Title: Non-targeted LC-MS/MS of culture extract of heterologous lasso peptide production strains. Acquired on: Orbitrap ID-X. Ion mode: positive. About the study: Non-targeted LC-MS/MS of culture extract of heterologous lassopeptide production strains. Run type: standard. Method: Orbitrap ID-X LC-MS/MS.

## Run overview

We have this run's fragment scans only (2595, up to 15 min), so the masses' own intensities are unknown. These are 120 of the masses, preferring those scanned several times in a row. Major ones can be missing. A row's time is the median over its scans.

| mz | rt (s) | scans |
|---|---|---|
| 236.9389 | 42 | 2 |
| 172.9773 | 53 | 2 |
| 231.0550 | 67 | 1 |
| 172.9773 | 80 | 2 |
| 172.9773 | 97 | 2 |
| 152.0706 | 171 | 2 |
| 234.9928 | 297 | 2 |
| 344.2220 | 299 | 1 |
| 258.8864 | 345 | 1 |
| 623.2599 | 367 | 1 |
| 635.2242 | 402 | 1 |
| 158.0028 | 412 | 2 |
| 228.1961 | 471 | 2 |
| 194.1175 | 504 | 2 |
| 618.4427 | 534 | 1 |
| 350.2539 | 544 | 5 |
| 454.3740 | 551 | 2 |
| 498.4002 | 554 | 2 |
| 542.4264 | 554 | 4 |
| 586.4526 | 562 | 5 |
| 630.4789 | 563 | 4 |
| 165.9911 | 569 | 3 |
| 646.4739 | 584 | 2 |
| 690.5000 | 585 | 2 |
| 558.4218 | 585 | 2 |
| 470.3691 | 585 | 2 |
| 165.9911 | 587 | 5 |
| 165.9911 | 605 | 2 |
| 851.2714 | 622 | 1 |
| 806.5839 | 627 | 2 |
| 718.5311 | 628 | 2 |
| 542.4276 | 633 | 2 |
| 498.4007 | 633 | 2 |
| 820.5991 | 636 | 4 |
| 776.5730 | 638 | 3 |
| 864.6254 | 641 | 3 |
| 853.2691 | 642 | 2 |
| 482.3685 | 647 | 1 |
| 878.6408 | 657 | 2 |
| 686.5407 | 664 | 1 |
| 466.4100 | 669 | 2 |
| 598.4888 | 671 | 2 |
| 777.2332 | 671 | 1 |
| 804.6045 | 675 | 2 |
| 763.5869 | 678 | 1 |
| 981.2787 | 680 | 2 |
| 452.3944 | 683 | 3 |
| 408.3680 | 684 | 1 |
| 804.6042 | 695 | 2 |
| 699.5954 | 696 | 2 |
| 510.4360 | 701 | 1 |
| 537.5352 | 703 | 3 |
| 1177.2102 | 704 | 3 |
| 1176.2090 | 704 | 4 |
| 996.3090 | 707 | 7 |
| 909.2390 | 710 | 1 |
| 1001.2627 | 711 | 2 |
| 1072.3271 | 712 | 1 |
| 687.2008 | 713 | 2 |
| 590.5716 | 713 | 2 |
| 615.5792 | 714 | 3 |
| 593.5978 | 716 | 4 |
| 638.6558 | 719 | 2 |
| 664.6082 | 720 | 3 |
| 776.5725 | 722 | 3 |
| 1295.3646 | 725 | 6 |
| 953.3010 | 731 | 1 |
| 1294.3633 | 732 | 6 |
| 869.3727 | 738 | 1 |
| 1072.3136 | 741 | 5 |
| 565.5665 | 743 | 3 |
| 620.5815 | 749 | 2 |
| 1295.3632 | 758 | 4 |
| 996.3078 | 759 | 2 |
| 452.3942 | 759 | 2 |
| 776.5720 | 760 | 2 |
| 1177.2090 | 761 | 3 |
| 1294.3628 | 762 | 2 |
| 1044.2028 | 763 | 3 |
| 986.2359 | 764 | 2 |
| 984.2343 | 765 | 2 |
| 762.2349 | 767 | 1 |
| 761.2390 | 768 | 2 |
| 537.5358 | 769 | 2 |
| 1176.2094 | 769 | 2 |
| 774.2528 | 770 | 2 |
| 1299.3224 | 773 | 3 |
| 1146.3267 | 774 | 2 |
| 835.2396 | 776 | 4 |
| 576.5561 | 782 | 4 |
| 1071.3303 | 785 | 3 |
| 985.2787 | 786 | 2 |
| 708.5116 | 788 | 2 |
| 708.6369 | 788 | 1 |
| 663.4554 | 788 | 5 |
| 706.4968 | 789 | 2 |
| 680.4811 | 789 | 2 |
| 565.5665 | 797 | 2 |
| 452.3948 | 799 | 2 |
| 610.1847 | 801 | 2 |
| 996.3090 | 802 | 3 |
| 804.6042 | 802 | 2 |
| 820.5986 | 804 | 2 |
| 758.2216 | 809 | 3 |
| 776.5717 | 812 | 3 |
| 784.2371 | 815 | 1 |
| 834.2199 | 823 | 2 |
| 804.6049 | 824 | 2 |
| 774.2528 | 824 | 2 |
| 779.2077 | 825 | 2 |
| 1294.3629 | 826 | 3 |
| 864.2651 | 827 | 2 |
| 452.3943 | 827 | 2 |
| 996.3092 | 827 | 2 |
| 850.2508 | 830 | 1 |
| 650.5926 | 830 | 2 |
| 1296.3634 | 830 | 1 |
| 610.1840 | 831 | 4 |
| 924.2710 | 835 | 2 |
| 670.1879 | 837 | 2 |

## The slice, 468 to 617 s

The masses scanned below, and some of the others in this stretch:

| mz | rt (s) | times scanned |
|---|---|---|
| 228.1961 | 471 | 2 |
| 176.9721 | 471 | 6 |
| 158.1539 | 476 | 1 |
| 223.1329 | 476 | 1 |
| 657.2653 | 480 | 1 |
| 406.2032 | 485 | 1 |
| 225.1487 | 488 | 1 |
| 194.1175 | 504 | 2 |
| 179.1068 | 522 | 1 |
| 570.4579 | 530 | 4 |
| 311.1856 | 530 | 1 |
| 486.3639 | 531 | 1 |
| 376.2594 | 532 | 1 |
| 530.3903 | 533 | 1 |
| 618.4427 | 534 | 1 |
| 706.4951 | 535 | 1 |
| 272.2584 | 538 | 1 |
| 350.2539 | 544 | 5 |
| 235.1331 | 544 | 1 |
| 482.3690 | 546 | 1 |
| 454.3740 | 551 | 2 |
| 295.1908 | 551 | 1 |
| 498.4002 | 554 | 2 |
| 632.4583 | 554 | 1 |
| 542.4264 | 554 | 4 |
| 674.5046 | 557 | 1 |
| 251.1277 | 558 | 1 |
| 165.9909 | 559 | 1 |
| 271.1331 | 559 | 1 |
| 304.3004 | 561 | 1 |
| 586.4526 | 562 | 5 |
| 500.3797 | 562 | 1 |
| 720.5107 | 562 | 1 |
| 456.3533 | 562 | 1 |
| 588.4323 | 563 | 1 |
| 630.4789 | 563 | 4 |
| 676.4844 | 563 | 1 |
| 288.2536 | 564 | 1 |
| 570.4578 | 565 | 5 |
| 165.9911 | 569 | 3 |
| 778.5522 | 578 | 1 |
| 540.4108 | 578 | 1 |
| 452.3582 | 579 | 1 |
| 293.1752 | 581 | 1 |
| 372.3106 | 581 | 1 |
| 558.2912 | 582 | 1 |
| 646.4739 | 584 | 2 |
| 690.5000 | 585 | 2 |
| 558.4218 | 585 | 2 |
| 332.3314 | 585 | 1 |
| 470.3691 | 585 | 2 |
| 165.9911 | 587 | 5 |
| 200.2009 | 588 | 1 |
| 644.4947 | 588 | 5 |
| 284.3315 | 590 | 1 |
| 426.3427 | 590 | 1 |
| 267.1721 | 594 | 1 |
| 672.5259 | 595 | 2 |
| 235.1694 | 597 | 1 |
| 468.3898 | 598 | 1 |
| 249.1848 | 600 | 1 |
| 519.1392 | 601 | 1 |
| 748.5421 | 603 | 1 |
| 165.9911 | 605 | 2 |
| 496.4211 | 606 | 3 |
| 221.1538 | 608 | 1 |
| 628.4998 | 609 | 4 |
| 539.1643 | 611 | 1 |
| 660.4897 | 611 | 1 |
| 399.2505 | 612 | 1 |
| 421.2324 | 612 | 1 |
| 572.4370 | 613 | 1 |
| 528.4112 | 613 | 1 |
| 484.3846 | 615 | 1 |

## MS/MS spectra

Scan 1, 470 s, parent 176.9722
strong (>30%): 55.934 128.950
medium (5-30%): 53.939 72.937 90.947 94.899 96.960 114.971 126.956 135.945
Reads as inorganic or metal-containing ion.

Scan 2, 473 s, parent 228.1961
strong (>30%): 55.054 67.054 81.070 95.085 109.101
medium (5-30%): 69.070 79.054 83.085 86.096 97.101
Ion formula C13H26NO2+; adduct and structure open.
Assigned peaks: m/z 55.054 C4H7+ (loss of C9H19NO2); m/z 67.054 C5H7+ (loss of C8H19NO2); m/z 69.070 C5H9+ (loss of C8H17NO2); m/z 79.054 C6H7+; m/z 81.070 C6H9+ (loss of C7H17NO2); m/z 83.085 C6H11+ (loss of C7H15NO2); m/z 86.096 C5H12N+ (loss of C8H14O2); m/z 95.085 C7H11+ (loss of C6H15NO2); m/z 97.101 C7H13+ (loss of C6H13NO2); m/z 109.101 C8H13+ (loss of C5H13NO2)
Structure candidates for C13H25NO2 [M+H]+, most likely first: 13-aminotridec-8-enoic acid, NCCCCC=CCCCCCCC(=O)O, p=0.23; 12-oxotridecanamide, CC(=O)CCCCCCCCCCC(N)=O, p=0.17; something else, p=0.60

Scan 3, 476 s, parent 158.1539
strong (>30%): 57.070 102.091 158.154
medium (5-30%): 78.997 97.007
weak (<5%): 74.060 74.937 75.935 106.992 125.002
C9H20NO+; most likely C9H19NO as [M+H]+. No structure assigned.
Assigned peaks: m/z 57.070 C4H9+ (loss of C5H11NO); m/z 102.091 C5H12NO+ (loss of C4H8); m/z 158.154 precursor

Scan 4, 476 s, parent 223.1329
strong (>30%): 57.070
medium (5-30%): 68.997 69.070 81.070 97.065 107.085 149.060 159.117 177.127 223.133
Ion formula C13H19O3+; adduct and structure open.
Assigned peaks: m/z 57.070 C4H9+ (loss of C9H10O3); m/z 68.997 C3HO2+ (loss of C10H18O); m/z 69.070 C5H9+ (loss of C8H10O3); m/z 81.070 C6H9+ (loss of C7H10O3); m/z 97.065 C6H9O+ (loss of C7H10O2); m/z 107.085 C8H11+ (loss of C5H8O3); m/z 149.060 C9H9O2+ (loss of C4H10O); m/z 159.117 C12H15+ (loss of CH2O2 + H2O); m/z 177.127 C12H17O+ (loss of CH2O2); m/z 223.133 precursor

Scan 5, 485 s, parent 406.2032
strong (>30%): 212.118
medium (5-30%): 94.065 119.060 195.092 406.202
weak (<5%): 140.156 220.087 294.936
Ion formula C26H24N5+; adduct and structure open. Likely class: Benzene and substituted derivatives.
Assigned peaks: m/z 94.065 C6H8N+; m/z 119.060 C7H7N2+; m/z 195.092 C13H11N2+; m/z 212.118 C13H14N3+ (loss of C13H10N2); m/z 406.202 precursor

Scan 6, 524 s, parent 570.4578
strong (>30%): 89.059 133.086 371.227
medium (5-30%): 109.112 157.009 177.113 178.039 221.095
C29H64NO9+; most likely C29H60O9 as [M+NH4]+. No structure assigned. Likely class: Organooxygen compounds.
Assigned peaks: m/z 89.059 C4H9O2+; m/z 371.227 C16H35O9+ (loss of C13H29N)
Structure candidates for C29H60O9 [M+NH4]+, most likely first: CCCCCCCCCCCC(C)OCCOCCOCCOCCOCCOCCOCCOCCO, p=0.26; CCCCCCCCCCCCCOCCOCCOCCOCCOCCOCCOCCOCCO, p=0.14; CCCCCCCCCCC(CC)OCCOCCOCCOCCOCCOCCOCCOCCO (in silico), p=0.04; CCCCCCC(CCCCCC)OCCOCCOCCOCCOCCOCCOCCOCCO (in silico), p=0.03; something else, p=0.53

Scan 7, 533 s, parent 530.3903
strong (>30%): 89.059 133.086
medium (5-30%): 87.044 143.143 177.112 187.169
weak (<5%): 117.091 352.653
C25H56NO10+; most likely C25H52O10 as [M+NH4]+. No structure assigned. Likely class: Glycerolipids.
Assigned peaks: m/z 87.044 C4H7O2+; m/z 89.059 C4H9O2+; m/z 117.091 C6H13O2+; m/z 143.143 C9H19O+; m/z 177.112 C8H17O4+; m/z 187.169 C11H23O2+
Structure candidates for C25H52O10 [M+NH4]+, most likely first: CCCCCCCCOCC(O)COCCOCCOCCOCCOCCOCCOCCO (in silico), p=0.06; CCCCC(CC)COCC(O)COCCOCCOCCOCCOCCOCCOCCO (in silico), p=0.04; something else, p=0.90

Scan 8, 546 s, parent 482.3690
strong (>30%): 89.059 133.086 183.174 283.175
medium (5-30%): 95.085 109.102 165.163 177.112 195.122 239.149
C24H52NO8+; most likely C24H48O8 as [M+NH4]+. No structure assigned.
Assigned peaks: m/z 89.059 C4H9O2+; m/z 95.085 C7H11+; m/z 109.102 C8H13+; m/z 165.163 C12H21+; m/z 177.112 C8H17O4+; m/z 183.174 C12H23O+; m/z 195.122 C8H19O5+; m/z 239.149 C10H23O6+; m/z 283.175 C12H27O7+ (loss of C12H25NO)

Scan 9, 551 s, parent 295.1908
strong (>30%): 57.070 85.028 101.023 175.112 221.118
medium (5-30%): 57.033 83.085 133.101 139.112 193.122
C17H27O4+; most likely C17H26O4 as [M+H]+. No structure assigned.
Assigned peaks: m/z 57.033 C3H5O+; m/z 57.070 C4H9+; m/z 83.085 C6H11+; m/z 85.028 C4H5O2+; m/z 101.023 C4H5O3+ (loss of C13H22O); m/z 139.112 C9H15O+ (loss of C8H12O3); m/z 175.112 C12H15O+ (loss of C5H12O3); m/z 193.122 C12H17O2+ (loss of C5H10O2); m/z 221.118 C13H17O3+ (loss of C4H10O)

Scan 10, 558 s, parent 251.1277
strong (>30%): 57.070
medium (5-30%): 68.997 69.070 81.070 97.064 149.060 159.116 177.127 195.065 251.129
C14H19O4+; most likely C14H18O4 as [M+H]+. No structure assigned.
Assigned peaks: m/z 57.070 C4H9+ (loss of C10H10O4); m/z 68.997 C3HO2+ (loss of C11H18O2); m/z 69.070 C5H9+ (loss of C9H10O4); m/z 81.070 C6H9+ (loss of C8H10O4); m/z 97.064 C6H9O+ (loss of C8H10O3); m/z 149.060 C9H9O2+ (loss of C5H10O2); m/z 159.116 C12H15+ (loss of C2H4O4); m/z 177.127 C12H17O+ (loss of C2H2O3); m/z 195.065 C10H11O4+ (loss of C4H8); m/z 251.129 precursor
Structure candidates for C14H18O4 [M+H]+, most likely first: 3,6-ditert-butylfuro[3,2-b]furan-2,5-dione, CC(C)(C)C1=C2OC(=O)C(C(C)(C)C)=C2OC1=O, p=0.10; 1,4-ditert-butylfuro[3,4-c]furan-3,6-dione, CC(C)(C)C1=C2C(=O)OC(C(C)(C)C)=C2C(=O)O1, p=0.07; C=CC1(C)COC(=O)C12OC(C(C)CC)=CC2=O, p=0.06; something else, p=0.77

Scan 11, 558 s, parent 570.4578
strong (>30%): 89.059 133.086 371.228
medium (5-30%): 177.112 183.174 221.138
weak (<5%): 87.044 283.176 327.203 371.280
C29H64NO9+; most likely C29H60O9 as [M+NH4]+. No structure assigned. Likely class: Organooxygen compounds.
Assigned peaks: m/z 89.059 C4H9O2+; m/z 177.112 C8H17O4+; m/z 183.174 C12H23O+; m/z 221.138 C10H21O5+; m/z 371.228 C16H35O9+ (loss of C13H29N)
Structure candidates for C29H60O9 [M+NH4]+, most likely first: CCCCCCCCCCCC(C)OCCOCCOCCOCCOCCOCCOCCOCCO, p=0.26; CCCCCCCCCCCCCOCCOCCOCCOCCOCCOCCOCCOCCO, p=0.14; CCCCCCCCCCC(CC)OCCOCCOCCOCCOCCOCCOCCOCCO (in silico), p=0.04; CCCCCCC(CCCCCC)OCCOCCOCCOCCOCCOCCOCCOCCO (in silico), p=0.03; something else, p=0.53

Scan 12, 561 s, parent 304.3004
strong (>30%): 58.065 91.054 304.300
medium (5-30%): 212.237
[M]+ of C21H38N: Benzododecinium, CCCCCCCCCCCC[N+](C)(C)Cc1ccccc1, or an isomer much like it. Likely class: Benzene and substituted derivatives.
Assigned peaks: m/z 58.065 C3H8N+; m/z 91.054 C7H7+; m/z 212.237 C14H30N+ (loss of C7H8); m/z 304.300 precursor

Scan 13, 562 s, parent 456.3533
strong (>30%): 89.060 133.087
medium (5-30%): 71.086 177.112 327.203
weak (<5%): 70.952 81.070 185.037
C22H50NO8+; most likely C22H46O8 as [M+NH4]+. No structure assigned. Likely class: Organooxygen compounds.
Assigned peaks: m/z 71.086 C5H11+; m/z 89.060 C4H9O2+; m/z 177.112 C8H17O4+
Structure candidates for C22H46O8 [M+NH4]+, most likely first: CCCCCCCCOCCOCCOCCOCCOCCOCCOCCO, p=0.47; CCCCC(CC)COCCOCCOCCOCCOCCOCCOCCO, p=0.09; something else, p=0.44

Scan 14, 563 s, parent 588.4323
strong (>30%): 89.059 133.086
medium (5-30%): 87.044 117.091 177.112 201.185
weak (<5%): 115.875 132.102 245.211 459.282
C28H62NO11+; most likely C28H58O11 as [M+NH4]+. No structure assigned. Likely class: Organooxygen compounds.
Assigned peaks: m/z 87.044 C4H7O2+; m/z 89.059 C4H9O2+; m/z 117.091 C6H13O2+; m/z 177.112 C8H17O4+; m/z 201.185 C12H25O2+
Structure candidates for C28H58O11 [M+NH4]+, most likely first: CCCCCCCCOCCOCCOCCOCCOCCOCCOCCOCCOCCOCCO, p=0.35; CCCCC(CC)COCCOCCOCCOCCOCCOCCOCCOCCOCCOCCO, p=0.07; something else, p=0.58

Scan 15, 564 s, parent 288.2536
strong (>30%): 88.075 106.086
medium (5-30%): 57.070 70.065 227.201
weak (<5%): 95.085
Level 2: Lauryl diethanolamide | C16H33NO3 | [M+H]+ | C(=O)(CCCCCCCCCCC)N(CCO)CCO The spectrum does not place double bonds or branches. Compound class: Fatty Acyls.
Assigned peaks: m/z 57.070 C4H9+; m/z 70.065 C4H8N+; m/z 88.075 C4H10NO+; m/z 95.085 C7H11+; m/z 106.086 C4H12NO2+ (loss of C12H22O); m/z 227.201 C14H27O2+ (loss of C2H7NO)

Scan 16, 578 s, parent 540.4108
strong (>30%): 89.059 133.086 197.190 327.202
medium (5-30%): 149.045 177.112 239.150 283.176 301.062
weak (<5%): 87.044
C27H58NO9+; most likely C27H54O9 as [M+NH4]+. No structure assigned. Likely class: Carboxylic acids and derivatives.
Assigned peaks: m/z 89.059 C4H9O2+; m/z 149.045 C5H9O5+; m/z 177.112 C8H17O4+; m/z 197.190 C13H25O+
Structure candidates for C27H54O9 [M+NH4]+, most likely first: CCCCCCCCCCCCCOCCOCCOCCOCCOCCOCCOCC(=O)O, p=0.27; CCCCCCCCCCCCCOC(=O)COCCOCCOCCOCCOCCOCCO (in silico), p=0.03; something else, p=0.70

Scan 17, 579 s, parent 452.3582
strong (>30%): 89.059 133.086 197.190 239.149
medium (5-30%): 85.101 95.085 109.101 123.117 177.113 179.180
C23H50NO7+; most likely C23H46O7 as [M+NH4]+. No structure assigned.
Assigned peaks: m/z 85.101 C6H13+; m/z 89.059 C4H9O2+; m/z 95.085 C7H11+; m/z 109.101 C8H13+; m/z 123.117 C9H15+; m/z 177.113 C8H17O4+; m/z 179.180 C13H23+; m/z 197.190 C13H25O+; m/z 239.149 C10H23O6+

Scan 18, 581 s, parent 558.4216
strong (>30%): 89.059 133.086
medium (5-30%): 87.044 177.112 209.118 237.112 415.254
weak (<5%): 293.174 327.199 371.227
C27H60NO10+; most likely C27H56O10 as [M+NH4]+. No structure assigned. Likely class: Organooxygen compounds.
Assigned peaks: m/z 87.044 C4H7O2+; m/z 89.059 C4H9O2+; m/z 177.112 C8H17O4+; m/z 209.118 C12H17O3+; m/z 237.112 C13H17O4+
Structure candidates for C27H56O10 [M+NH4]+, most likely first: CCCCCCCCCOCCOCCOCCOCCOCCOCCOCCOCCOCCO, p=0.15; CCCCCCCC(C)OCCOCCOCCOCCOCCOCCOCCOCCOCCO (in silico), p=0.06; something else, p=0.79

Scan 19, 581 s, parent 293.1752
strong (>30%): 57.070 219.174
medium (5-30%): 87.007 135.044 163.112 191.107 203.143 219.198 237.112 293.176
C17H25O4+; most likely C17H24O4 as [M+H]+. No structure assigned.
Assigned peaks: m/z 57.070 C4H9+; m/z 87.007 C3H3O3+; m/z 135.044 C8H7O2+ (loss of C9H18O2); m/z 163.112 C11H15O+ (loss of C6H10O3); m/z 191.107 C12H15O2+ (loss of C5H10O2); m/z 203.143 C14H19O+ (loss of C3H6O3); m/z 219.174 C15H23O+ (loss of C2H2O3); m/z 237.112 C13H17O4+ (loss of C4H8); m/z 293.176 precursor
Structure candidates for C17H24O4 [M+H]+, most likely first: 3-(3,5-ditert-butyl-4-hydroxyphenyl)-2-oxopropanoic acid, CC(C)(C)c1cc(CC(=O)C(=O)O)cc(C(C)(C)C)c1O, p=0.48; something else, p=0.52

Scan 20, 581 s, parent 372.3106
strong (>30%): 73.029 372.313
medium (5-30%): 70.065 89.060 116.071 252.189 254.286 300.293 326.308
Ion formula C21H42NO4+; adduct and structure open.
Assigned peaks: m/z 70.065 C4H8N+; m/z 73.029 C3H5O2+; m/z 116.071 C5H10NO2+; m/z 372.313 precursor

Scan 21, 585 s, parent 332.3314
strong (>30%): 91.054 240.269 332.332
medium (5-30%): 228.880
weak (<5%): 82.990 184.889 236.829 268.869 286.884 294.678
[M]+ of C23H42N: Benzyl-dimethyl-tetradecylammonium, CCCCCCCCCCCCCC[N+](C)(C)Cc1ccccc1, or an isomer much like it. Likely class: Benzene and substituted derivatives.
Assigned peaks: m/z 91.054 C7H7+; m/z 332.332 precursor

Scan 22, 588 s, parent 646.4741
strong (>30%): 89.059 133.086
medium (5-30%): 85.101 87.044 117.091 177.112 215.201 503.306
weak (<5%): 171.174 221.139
Level 3: related to the [M+NH4]+ ion of Polidocanol, CCCCCCCCCCCCOCCOCCOCCOCCOCCOCCOCCOCCOCCO, with +CH2O2 (+46.0055 Da). 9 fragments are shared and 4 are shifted. Likely C31H64O12, observed as [M+NH4]+. The formula is firmer than the structure.
Assigned peaks: m/z 85.101 C6H13+; m/z 87.044 C4H7O2+; m/z 89.059 C4H9O2+; m/z 117.091 C6H13O2+; m/z 177.112 C8H17O4+; m/z 215.201 C13H27O2+; m/z 221.139 C10H21O5+

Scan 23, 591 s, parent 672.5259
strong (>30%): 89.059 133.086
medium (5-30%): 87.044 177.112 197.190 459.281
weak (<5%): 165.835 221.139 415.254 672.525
C34H74NO11+; most likely C34H70O11 as [M+NH4]+. No structure assigned. Likely class: Organooxygen compounds.
Assigned peaks: m/z 87.044 C4H7O2+; m/z 89.059 C4H9O2+; m/z 177.112 C8H17O4+; m/z 197.190 C13H25O+; m/z 672.525 precursor
Structure candidates for C34H70O11 [M+NH4]+, most likely first: CCCCCCCCCCCCCCOCCOCCOCCOCCOCCOCCOCCOCCOCCOCCO, p=0.28; CCCCCCCCCCCCC(C)OCCOCCOCCOCCOCCOCCOCCOCCOCCOCCO (in silico), p=0.05; something else, p=0.67

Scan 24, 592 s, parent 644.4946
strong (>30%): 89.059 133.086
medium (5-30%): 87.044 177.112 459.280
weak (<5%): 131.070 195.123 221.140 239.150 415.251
C32H70NO11+; most likely C32H66O11 as [M+NH4]+. No structure assigned. Likely class: Organooxygen compounds.
Assigned peaks: m/z 87.044 C4H7O2+; m/z 89.059 C4H9O2+; m/z 177.112 C8H17O4+; m/z 459.280 C20H43O11+ (loss of C12H27N)
Structure candidates for C32H66O11 [M+NH4]+, most likely first: CCCCCCCCCCCCOCCOCCOCCOCCOCCOCCOCCOCCOCCOCCO, p=0.37; CC(C)CC(C)CC(CC(C)C)OCCOCCOCCOCCOCCOCCOCCOCCOCCOCCO, p=0.06; CCCCCCCCCCC(C)OCCOCCOCCOCCOCCOCCOCCOCCOCCOCCO (in silico), p=0.04; something else, p=0.53

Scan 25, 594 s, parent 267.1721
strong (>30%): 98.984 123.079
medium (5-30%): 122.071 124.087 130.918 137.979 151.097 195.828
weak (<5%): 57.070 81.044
C12H28O4P+; most likely C12H27O4P as [M+H]+. No structure assigned. Likely class: Organic phosphoric acids and derivatives.
Assigned peaks: m/z 57.070 C4H9+; m/z 98.984 H4O4P+ (loss of C12H24)
Structure candidates for C12H27O4P [M+H]+, most likely first: Tributyl phosphate, CCCCOP(=O)(OCCCC)OCCCC, p=0.38; Triisobutyl phosphate, CC(C)COP(=O)(OCC(C)C)OCC(C)C, p=0.08; something else, p=0.54

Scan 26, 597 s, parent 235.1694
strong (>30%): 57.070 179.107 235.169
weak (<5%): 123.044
Ion formula C15H23O2+; adduct and structure open.
Assigned peaks: m/z 57.070 C4H9+ (loss of C11H14O2); m/z 123.044 C7H7O2+ (loss of C8H16); m/z 179.107 C11H15O2+ (loss of C4H8); m/z 235.169 precursor

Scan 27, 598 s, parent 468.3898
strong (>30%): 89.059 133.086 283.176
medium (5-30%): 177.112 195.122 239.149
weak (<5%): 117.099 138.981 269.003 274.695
C24H54NO7+; most likely C24H50O7 as [M+NH4]+. No structure assigned. Likely class: Organooxygen compounds.
Assigned peaks: m/z 195.122 C8H19O5+; m/z 239.149 C10H23O6+
Structure candidates for C24H50O7 [M+NH4]+, most likely first: Hexaethylene glycol monododecyl ether, CCCCCCCCCCCCOCCOCCOCCOCCOCCOCCO, p=0.38; CCCCCCCCCCC(C)OCCOCCOCCOCCOCCOCCO (in silico), p=0.05; something else, p=0.57

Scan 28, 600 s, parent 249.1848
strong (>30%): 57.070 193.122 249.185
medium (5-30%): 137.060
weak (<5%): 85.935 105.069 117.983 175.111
[M+H]+ of C16H24O2, probably 3',5'-Bis(tert-butyl)-4'-hydroxyacetophenone, CC(=O)c1cc(C(C)(C)C)c(O)c(C(C)(C)C)c1.
Assigned peaks: m/z 57.070 C4H9+ (*C(C)(C)C); m/z 137.060 C8H9O2+ (loss of C8H16); m/z 193.122 C12H17O2+ (*c1cc(C(C)=O)cc(C(C)(C)C)c1O); m/z 249.185 precursor
Structure candidates for C16H24O2 [M+H]+, most likely first: 3',5'-Bis(tert-butyl)-4'-hydroxyacetophenone, CC(=O)c1cc(C(C)(C)C)c(O)c(C(C)(C)C)c1, p=0.75; 1-(3,5-ditert-butyl-2-hydroxyphenyl)ethanone, CC(=O)c1cc(C(C)(C)C)cc(C(C)(C)C)c1O, p=0.03; 7-tert-butyl-2,2,8-trimethyl-3,4-dihydrochromen-6-ol, Cc1c2c(cc(O)c1C(C)(C)C)CCC(C)(C)O2, p=0.03; something else, p=0.19

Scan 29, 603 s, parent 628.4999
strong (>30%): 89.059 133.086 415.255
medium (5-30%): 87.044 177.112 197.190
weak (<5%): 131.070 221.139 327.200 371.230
[M+NH4]+ of C32H66O10; a weak lead is CCCCCCCCCCCCCCOCCOCCOCCOCCOCCOCCOCCOCCOCCO or something close to it. Likely class: Organooxygen compounds.
Assigned peaks: m/z 87.044 C4H7O2+; m/z 89.059 C4H9O2+; m/z 177.112 C8H17O4+; m/z 197.190 C13H25O+

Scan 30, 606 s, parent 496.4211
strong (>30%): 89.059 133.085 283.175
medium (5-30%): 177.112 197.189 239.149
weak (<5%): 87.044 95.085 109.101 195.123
C26H58NO7+; most likely C26H54O7 as [M+NH4]+. No structure assigned. Likely class: Organooxygen compounds.
Assigned peaks: m/z 195.123 C8H19O5+; m/z 197.189 C13H25O+; m/z 239.149 C10H23O6+; m/z 283.175 C12H27O7+

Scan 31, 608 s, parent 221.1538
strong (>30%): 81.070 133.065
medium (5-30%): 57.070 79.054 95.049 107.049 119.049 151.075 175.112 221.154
C14H21O2+; most likely C14H20O2 as [M+H]+. No structure assigned. Likely class: Organooxygen compounds.
Assigned peaks: m/z 57.070 C4H9+ (loss of C10H12O2); m/z 79.054 C6H7+ (loss of C8H14O2); m/z 81.070 C6H9+ (loss of C8H12O2); m/z 95.049 C6H7O+ (loss of C8H14O); m/z 107.049 C7H7O+ (loss of C7H14O); m/z 119.049 C8H7O+ (loss of C6H14O); m/z 133.065 C9H9O+ (loss of C5H12O); m/z 151.075 C9H11O2+ (loss of C5H10); m/z 175.112 C12H15O+ (loss of C2H6O); m/z 221.154 precursor
Structure candidates for C14H20O2 [M+H]+, most likely first: 1-(2-ethoxyphenyl)-4-methylpentan-1-one, CCOc1ccccc1C(=O)CCC(C)C, p=0.21; 1-(4-ethoxyphenyl)-4-methylpentan-1-one, CCOc1ccc(C(=O)CCC(C)C)cc1, p=0.06; something else, p=0.73

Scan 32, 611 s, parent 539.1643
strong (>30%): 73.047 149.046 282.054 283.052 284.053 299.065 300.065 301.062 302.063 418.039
Small ions: 149.046 C6H5N4O+.

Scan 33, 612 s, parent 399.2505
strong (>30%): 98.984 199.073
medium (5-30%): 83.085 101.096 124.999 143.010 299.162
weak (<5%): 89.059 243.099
C18H39O7P, seen as [M+H]+. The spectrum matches Tri(butoxyethyl)phosphate, CCCCOCCOP(=O)(OCCOCCCC)OCCOCCCC (MSI level 2). (Organic acids and derivatives / Organic phosphoric acids and derivatives).
Assigned peaks: m/z 83.085 C6H11+; m/z 98.984 H4O4P+; m/z 101.096 C6H13O+; m/z 124.999 C2H6O4P+; m/z 143.010 C2H8O5P+; m/z 199.073 C6H16O5P+; m/z 243.099 C8H20O6P+ (loss of C10H20O)

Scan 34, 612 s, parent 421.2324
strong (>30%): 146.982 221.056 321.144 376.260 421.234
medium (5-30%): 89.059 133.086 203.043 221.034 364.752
Elutes with scan 33, and together they fit one molecule, C18H39O7P, as [M+H]+ there and [M+Na]+ here. The ion is then C18H39NaO7P+.

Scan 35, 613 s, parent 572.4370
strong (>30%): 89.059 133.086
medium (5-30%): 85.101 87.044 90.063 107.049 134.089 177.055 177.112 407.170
C28H62NO10+; most likely C28H58O10 as [M+NH4]+. No structure assigned. Likely class: Organooxygen compounds.
Assigned peaks: m/z 85.101 C6H13+; m/z 87.044 C4H7O2+; m/z 89.059 C4H9O2+; m/z 107.049 C7H7O+; m/z 177.055 C10H9O3+; m/z 177.112 C8H17O4+
Structure candidates for C28H58O10 [M+NH4]+, most likely first: CCCCCCCCCCOCCOCCOCCOCCOCCOCCOCCOCCOCCO, p=0.13; CCCCCCC(CCC)OCCOCCOCCOCCOCCOCCOCCOCCOCCO, p=0.05; CCCCCCCCC(C)OCCOCCOCCOCCOCCOCCOCCOCCOCCO (in silico), p=0.04; something else, p=0.78

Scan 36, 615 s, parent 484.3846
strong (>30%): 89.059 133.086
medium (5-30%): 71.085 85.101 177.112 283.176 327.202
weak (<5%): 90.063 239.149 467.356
[M+NH4]+ of C24H50O8; a weak lead is CCCCCCCCCCOCCOCCOCCOCCOCCOCCOCCO or something close to it. Likely class: Organooxygen compounds.
Assigned peaks: m/z 71.085 C5H11+; m/z 85.101 C6H13+; m/z 89.059 C4H9O2+; m/z 177.112 C8H17O4+; m/z 239.149 C10H23O6+; m/z 327.202 C14H31O8+ (loss of C10H23N)

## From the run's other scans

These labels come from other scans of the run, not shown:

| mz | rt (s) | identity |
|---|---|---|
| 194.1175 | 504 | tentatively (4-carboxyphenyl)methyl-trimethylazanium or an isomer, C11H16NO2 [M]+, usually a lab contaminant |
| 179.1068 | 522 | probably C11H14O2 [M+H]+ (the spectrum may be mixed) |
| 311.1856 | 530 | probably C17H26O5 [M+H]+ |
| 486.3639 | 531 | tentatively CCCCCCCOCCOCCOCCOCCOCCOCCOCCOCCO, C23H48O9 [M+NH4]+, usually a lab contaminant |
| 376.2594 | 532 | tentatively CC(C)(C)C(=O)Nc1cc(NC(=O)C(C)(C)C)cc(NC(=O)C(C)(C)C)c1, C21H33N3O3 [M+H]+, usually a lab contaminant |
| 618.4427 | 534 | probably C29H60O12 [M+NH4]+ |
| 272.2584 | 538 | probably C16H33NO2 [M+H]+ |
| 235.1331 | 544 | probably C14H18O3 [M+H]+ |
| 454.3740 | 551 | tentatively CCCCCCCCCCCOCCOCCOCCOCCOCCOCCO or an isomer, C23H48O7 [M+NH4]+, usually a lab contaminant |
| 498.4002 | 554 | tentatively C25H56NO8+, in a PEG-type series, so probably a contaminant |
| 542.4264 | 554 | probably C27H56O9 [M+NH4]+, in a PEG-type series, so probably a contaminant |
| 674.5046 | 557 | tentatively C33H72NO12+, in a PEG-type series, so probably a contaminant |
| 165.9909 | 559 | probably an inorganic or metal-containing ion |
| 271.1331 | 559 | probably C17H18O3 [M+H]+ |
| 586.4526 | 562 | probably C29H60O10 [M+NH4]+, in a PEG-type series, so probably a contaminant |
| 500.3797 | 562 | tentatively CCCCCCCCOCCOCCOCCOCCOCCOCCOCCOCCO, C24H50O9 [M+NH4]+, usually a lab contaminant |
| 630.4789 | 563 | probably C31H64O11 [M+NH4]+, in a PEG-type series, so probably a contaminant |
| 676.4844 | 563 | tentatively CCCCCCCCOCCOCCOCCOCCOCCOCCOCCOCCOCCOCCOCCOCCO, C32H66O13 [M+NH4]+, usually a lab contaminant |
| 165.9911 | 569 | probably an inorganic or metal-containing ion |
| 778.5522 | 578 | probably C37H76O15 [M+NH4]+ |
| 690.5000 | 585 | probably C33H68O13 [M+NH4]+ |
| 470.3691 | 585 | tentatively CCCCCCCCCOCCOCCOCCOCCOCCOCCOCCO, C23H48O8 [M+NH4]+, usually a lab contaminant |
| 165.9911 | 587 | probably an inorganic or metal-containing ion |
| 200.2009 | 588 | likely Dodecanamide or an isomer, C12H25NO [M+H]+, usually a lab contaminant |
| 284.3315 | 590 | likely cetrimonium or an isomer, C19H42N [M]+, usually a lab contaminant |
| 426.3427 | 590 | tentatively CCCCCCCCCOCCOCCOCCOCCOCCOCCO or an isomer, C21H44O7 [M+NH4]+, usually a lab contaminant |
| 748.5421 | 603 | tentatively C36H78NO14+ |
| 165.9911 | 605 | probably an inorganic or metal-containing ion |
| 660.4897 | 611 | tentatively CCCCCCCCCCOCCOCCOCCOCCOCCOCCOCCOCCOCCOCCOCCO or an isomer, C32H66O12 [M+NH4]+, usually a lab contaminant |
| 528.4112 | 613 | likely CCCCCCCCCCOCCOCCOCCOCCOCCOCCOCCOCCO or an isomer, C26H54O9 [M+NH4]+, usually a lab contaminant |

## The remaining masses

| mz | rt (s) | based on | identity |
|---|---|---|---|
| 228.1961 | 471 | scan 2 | C13H26NO2+ |
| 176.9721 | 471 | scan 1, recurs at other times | probably an inorganic or metal-containing ion (perhaps background, or a peak's tail) |
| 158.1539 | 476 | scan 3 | probably C9H19NO [M+H]+ |
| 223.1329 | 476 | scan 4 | C13H19O3+ |
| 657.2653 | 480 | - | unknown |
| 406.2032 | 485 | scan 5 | C26H24N5+ |
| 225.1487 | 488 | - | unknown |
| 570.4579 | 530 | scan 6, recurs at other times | probably C29H60O9 [M+NH4]+ (perhaps background, or a peak's tail) |
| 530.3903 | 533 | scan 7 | probably C25H52O10 [M+NH4]+ |
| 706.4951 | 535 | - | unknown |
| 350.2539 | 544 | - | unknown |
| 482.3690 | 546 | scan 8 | probably C24H48O8 [M+NH4]+ |
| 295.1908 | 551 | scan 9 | probably C17H26O4 [M+H]+ |
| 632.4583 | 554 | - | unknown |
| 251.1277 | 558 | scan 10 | probably C14H18O4 [M+H]+ |
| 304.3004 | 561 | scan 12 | Benzododecinium or an isomer, C21H38N [M]+, usually a lab contaminant |
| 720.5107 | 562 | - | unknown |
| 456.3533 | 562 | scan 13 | probably C22H46O8 [M+NH4]+ |
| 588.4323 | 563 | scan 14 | probably C28H58O11 [M+NH4]+ |
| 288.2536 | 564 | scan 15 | putatively Lauryl diethanolamide or an isomer, C16H33NO3 [M+H]+, usually a lab contaminant |
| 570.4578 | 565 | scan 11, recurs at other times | probably C29H60O9 [M+NH4]+ (perhaps background, or a peak's tail) |
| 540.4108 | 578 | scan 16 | probably C27H54O9 [M+NH4]+ |
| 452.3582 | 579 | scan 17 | probably C23H46O7 [M+NH4]+ |
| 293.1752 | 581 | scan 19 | probably C17H24O4 [M+H]+ |
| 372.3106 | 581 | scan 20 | C21H42NO4+ |
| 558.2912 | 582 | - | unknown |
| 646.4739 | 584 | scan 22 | probably C31H64O12 [M+NH4]+ |
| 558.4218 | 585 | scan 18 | probably C27H56O10 [M+NH4]+ |
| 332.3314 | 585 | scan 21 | Benzyl-dimethyl-tetradecylammonium or an isomer, C23H42N [M]+, usually a lab contaminant |
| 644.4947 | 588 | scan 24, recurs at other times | probably C32H66O11 [M+NH4]+ (perhaps background, or a peak's tail) |
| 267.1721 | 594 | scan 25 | probably C12H27O4P [M+H]+ |
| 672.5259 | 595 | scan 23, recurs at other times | probably C34H70O11 [M+NH4]+ (perhaps background, or a peak's tail) |
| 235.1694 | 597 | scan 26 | C15H23O2+ |
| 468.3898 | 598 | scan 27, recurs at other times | probably C24H50O7 [M+NH4]+ (perhaps background, or a peak's tail) |
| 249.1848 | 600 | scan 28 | likely 3',5'-Bis(tert-butyl)-4'-hydroxyacetophenone, C16H24O2 [M+H]+, usually a lab contaminant |
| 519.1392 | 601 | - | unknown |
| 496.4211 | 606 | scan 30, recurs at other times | probably C26H54O7 [M+NH4]+ (perhaps background, or a peak's tail) |
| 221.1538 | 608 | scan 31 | probably C14H20O2 [M+H]+ |
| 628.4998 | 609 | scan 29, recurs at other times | tentatively CCCCCCCCCCCCCCOCCOCCOCCOCCOCCOCCOCCOCCOCCO or an isomer, C32H66O10 [M+NH4]+, usually a lab contaminant (perhaps background, or a peak's tail) |
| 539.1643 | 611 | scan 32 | unknown |
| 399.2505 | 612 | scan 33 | putatively Tri(butoxyethyl)phosphate, C18H39O7P [M+H]+, usually a lab contaminant |
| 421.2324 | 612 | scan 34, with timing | probably [M+Na]+ of the molecule that gives 399.2505 (putatively Tri(butoxyethyl)phosphate), usually a lab contaminant |
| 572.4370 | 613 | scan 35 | probably C28H58O10 [M+NH4]+ |
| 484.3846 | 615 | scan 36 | tentatively CCCCCCCCCCOCCOCCOCCOCCOCCOCCOCCO or an isomer, C24H50O8 [M+NH4]+, usually a lab contaminant |

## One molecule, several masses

- At 612 s, 2 masses probably come from one molecule, putatively Tri(butoxyethyl)phosphate (C18H39O7P), usually a lab contaminant: 399.2505 [M+H]+ and 421.2324 [M+Na]+.